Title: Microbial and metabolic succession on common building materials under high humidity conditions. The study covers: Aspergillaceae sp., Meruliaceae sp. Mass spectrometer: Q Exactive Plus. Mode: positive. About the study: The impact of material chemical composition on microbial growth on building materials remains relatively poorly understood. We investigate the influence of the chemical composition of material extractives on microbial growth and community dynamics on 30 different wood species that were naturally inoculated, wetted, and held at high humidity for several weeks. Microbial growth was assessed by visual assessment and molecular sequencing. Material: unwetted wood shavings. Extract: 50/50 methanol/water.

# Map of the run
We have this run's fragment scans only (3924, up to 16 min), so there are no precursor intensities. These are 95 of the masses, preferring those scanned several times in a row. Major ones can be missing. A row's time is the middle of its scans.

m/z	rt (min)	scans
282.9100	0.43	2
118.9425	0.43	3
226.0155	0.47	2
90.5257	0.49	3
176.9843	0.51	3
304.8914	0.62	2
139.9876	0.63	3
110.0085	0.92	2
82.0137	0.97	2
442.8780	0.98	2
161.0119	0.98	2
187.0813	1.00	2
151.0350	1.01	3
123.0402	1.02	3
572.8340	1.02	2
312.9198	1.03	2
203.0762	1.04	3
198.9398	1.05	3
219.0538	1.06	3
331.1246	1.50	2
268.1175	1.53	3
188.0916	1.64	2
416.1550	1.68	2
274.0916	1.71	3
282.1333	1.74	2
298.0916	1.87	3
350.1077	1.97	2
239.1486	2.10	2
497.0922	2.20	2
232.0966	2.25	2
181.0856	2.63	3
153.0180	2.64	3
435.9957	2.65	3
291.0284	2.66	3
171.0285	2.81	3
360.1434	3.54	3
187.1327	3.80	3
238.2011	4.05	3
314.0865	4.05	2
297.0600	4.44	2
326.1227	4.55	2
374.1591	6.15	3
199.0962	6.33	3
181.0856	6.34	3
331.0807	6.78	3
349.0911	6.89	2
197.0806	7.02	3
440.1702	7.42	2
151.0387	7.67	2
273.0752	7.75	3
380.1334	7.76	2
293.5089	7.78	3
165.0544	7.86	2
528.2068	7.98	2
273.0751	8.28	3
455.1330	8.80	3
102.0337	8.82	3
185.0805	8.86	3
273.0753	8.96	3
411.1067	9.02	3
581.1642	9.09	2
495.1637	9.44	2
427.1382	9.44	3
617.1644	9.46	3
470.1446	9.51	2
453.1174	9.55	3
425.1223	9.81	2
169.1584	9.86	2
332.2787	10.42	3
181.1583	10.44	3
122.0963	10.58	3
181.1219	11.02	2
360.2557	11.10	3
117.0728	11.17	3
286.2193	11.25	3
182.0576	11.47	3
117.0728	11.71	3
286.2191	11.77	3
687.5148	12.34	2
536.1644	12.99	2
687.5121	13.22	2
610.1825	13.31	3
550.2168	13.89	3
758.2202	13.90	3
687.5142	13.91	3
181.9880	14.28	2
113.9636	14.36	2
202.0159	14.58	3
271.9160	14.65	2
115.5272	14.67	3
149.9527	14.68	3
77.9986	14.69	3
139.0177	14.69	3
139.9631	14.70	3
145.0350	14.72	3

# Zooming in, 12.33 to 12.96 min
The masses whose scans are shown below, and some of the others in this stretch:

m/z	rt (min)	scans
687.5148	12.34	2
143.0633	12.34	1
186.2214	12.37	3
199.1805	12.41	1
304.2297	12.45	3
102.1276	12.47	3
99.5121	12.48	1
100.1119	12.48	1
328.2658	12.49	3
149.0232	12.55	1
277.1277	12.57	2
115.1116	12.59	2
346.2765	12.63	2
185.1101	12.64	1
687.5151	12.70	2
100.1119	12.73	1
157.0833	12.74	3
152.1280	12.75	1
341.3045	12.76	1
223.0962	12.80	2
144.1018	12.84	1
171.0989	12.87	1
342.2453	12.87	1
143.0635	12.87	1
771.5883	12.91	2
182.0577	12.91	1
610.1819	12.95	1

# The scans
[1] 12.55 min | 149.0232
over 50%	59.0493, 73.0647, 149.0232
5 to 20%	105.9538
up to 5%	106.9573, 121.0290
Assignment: Ion formula C8H5O3+; adduct and structure open. A better scan would help confirm this. Much of the strong signal is not assigned to this ion.

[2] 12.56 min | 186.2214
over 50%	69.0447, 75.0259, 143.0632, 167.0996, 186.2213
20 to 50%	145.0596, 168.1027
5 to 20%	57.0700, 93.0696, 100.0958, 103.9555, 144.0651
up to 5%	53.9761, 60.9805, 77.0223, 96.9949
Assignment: Ion formula probably C12H28N+. A better scan would help confirm this. Much of the strong signal is not assigned to this ion.

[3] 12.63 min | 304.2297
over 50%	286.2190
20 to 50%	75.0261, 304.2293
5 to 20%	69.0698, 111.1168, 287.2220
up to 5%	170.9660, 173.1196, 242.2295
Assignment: Ion formula probably C16H34NO2S+. A better scan would help confirm this.
Candidates for C16H33NO2S [M+H]+, with the chance of each: 18% 4-[[methyl(9-sulfanylnonyl)amino]methyl]oxan-4-ol, CN(CCCCCCCCCS)CC1(O)CCOCC1; 82% something else
Assigned peaks: 69.0698: C5H9+; 75.0261: C3H7S+; 111.1168: C8H15+; 286.2190: C16H32NOS+ (H2O lost); 304.2293: precursor

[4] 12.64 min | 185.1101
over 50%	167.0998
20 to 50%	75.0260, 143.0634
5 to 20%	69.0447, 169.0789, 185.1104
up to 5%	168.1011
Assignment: Losses from the precursor: H2O to 167.0998, C3H6 to 143.0634. By mass alone: 69.0447 C3H5N2+.

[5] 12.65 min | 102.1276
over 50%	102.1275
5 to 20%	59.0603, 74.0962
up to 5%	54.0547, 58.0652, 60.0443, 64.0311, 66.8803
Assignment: [M+H]+ of C6H15N; best candidate, uncertain: Triethylamine, CCN(CC)CC.

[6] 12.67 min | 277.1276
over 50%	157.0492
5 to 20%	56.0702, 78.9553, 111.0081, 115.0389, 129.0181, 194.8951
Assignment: Likely Triethyl citrate, CCOC(=O)CC(O)(CC(=O)OCC)C(=O)OCC or a close isomer (C12H20O7, [M+H]+).
Candidates for C12H20O7 [M+H]+, with the chance of each: 45% Triethyl citrate, CCOC(=O)CC(O)(CC(=O)OCC)C(=O)OCC; 55% something else
Assigned peaks: 111.0081: C5H3O3+; 115.0389: C5H7O3+; 129.0181: C5H5O4+; 157.0492: C7H9O4+

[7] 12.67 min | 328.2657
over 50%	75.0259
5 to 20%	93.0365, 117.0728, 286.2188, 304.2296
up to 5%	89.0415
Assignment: Losses from the precursor: C3H6 to 286.2188. Ranked ion formulas (unconfirmed): C19H38NOS+ 0.50. If right, neutral C19H37NOS, [M+H]+. Under C19H38NOS+: peaks explained: 286.2188 C16H32NOS+, 117.0728 C6H13S+, 93.0365 C3H9OS+, 75.0259 C3H7S+.

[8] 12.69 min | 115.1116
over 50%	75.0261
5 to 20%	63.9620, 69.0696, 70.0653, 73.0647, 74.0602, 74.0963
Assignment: Likely formula C7H14O ([M+H]+, ion C7H15O+).

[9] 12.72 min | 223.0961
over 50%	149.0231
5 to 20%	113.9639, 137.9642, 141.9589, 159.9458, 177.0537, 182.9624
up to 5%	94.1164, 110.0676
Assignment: [M+H]+ of C12H14O4; best candidate, uncertain: Diethyl phthalate, CCOC(=O)c1ccccc1C(=O)OCC.
Candidates for C12H14O4 [M+H]+, with the chance of each: 62% Diethyl phthalate, CCOC(=O)c1ccccc1C(=O)OCC; 38% something else
Assigned peaks: 149.0231: C8H5O3+ (C4H10O lost); 177.0537: C10H9O3+ (C2H6O lost)

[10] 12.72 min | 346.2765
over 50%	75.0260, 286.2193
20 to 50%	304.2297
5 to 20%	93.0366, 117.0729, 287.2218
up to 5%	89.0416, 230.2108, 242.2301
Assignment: Losses from the precursor: C3H6 to 304.2297. Ranked ion formulas (unconfirmed): C19H40NO2S+ 0.17.

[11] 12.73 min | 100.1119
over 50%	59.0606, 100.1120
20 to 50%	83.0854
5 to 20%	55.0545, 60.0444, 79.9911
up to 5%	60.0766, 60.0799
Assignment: Ion formula C6H14N+; adduct and structure open.

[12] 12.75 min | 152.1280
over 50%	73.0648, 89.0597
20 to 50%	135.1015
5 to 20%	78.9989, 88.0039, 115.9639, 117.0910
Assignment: Likely 2-(2-Ethoxyethoxy)ethanol, CCOCCOCCO (C6H14O3, [M+NH4]+).
Candidates for C6H14O3 [M+NH4]+, with the chance of each: 80% 2-(2-Ethoxyethoxy)ethanol, CCOCCOCCO; 20% something else
Assigned peaks: 73.0648: C4H9O+; 89.0597: C4H9O2+; 117.0910: C6H13O2+ (H2O + NH3 lost); 135.1015: C6H15O3+ (NH3 lost)

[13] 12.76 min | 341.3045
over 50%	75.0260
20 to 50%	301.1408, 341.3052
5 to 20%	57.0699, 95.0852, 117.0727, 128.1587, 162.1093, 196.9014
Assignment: Ion formula C21H41O3+; adduct and structure open. A better scan would help confirm this. Much of the strong signal is not assigned to this ion.

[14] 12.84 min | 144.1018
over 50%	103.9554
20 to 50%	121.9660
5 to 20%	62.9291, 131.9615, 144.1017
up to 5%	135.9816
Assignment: Ion formula probably C7H14NO2+. Much of the strong signal is not assigned to this ion.

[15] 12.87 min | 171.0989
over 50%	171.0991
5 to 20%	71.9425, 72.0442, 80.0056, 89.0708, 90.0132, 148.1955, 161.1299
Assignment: Ion formula C7H16NaO3+; adduct and structure open. Another ion of the same compound would help confirm this.

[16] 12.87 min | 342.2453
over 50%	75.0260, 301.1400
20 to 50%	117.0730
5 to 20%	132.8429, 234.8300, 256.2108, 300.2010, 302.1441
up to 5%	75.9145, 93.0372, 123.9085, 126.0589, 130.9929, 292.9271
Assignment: Ion formula probably C19H36NO2S+. Another ion of the same compound would help confirm this.
Assigned peaks: 75.0260: C3H7S+; 93.0372: C3H9OS+; 117.0730: C6H13S+

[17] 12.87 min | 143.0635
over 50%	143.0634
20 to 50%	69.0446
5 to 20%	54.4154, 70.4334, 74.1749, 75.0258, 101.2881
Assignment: Likely formula C6H10N2S ([M+H]+, ion C6H11N2S+).
Candidates for C6H10N2S [M+H]+, with the chance of each: 15% 3-imidazol-1-ylpropane-1-thiol, SCCCn1ccnc1; 85% something else
Assigned peaks: 69.0446: C3H5N2+ (C3H6S lost); 75.0258: C3H7S+ (C3H4N2 lost); 143.0634: precursor

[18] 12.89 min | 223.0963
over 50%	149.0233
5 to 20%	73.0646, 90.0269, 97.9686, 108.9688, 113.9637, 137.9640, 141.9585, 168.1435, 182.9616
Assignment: [M+H]+ of C12H14O4; best candidate, uncertain: Diethyl phthalate, CCOC(=O)c1ccccc1C(=O)OCC.
Candidates for C12H14O4 [M+H]+, with the chance of each: 62% Diethyl phthalate, CCOC(=O)c1ccccc1C(=O)OCC; 38% something else
Assigned peaks: 73.0646: C4H9O+; 149.0233: C8H5O3+ (C4H10O lost)

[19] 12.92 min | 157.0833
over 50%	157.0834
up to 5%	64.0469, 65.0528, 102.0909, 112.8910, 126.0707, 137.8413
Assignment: Ion formula C6H14NaO3+; adduct and structure open. Another ion of the same compound would help confirm this.

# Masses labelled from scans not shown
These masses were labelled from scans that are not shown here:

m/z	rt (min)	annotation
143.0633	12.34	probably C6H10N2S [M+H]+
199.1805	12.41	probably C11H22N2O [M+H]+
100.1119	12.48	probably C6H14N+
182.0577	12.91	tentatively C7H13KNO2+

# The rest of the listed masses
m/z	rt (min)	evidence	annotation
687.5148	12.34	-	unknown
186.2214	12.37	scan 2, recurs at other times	tentatively C12H28N+ (the spectrum may be mixed) (perhaps background, or a peak's tail)
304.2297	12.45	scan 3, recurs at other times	tentatively C16H34NO2S+ (perhaps background, or a peak's tail)
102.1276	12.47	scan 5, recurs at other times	tentatively Triethylamine, C6H15N [M+H]+, usually a lab contaminant (perhaps background, or a peak's tail)
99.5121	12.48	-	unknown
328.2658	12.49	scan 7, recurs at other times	unknown (perhaps background, or a peak's tail)
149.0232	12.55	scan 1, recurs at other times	probably C8H5O3+ (the spectrum may be mixed) (perhaps background, or a peak's tail)
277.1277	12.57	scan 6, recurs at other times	likely Triethyl citrate or an isomer, C12H20O7 [M+H]+, usually a lab contaminant (perhaps background, or a peak's tail)
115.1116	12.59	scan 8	probably C7H14O [M+H]+
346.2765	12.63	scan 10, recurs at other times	unknown (perhaps background, or a peak's tail)
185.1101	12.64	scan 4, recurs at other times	unknown (perhaps background, or a peak's tail)
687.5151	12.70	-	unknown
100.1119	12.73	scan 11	probably C6H14N+
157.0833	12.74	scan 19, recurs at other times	probably C6H14NaO3+ (perhaps background, or a peak's tail)
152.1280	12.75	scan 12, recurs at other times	likely 2-(2-Ethoxyethoxy)ethanol, C6H14O3 [M+NH4]+, usually a lab contaminant (perhaps background, or a peak's tail)
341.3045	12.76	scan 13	probably C21H41O3+ (the spectrum may be mixed)
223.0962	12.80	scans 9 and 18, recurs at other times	tentatively Diethyl phthalate, C12H14O4 [M+H]+, usually a lab contaminant (perhaps background, or a peak's tail)
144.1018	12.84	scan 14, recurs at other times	tentatively C7H14NO2+ (the spectrum may be mixed) (perhaps background, or a peak's tail)
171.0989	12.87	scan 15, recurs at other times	probably C7H16NaO3+ (perhaps background, or a peak's tail)
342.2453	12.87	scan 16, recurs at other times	tentatively C19H36NO2S+ (perhaps background, or a peak's tail)
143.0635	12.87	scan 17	probably C6H10N2S [M+H]+
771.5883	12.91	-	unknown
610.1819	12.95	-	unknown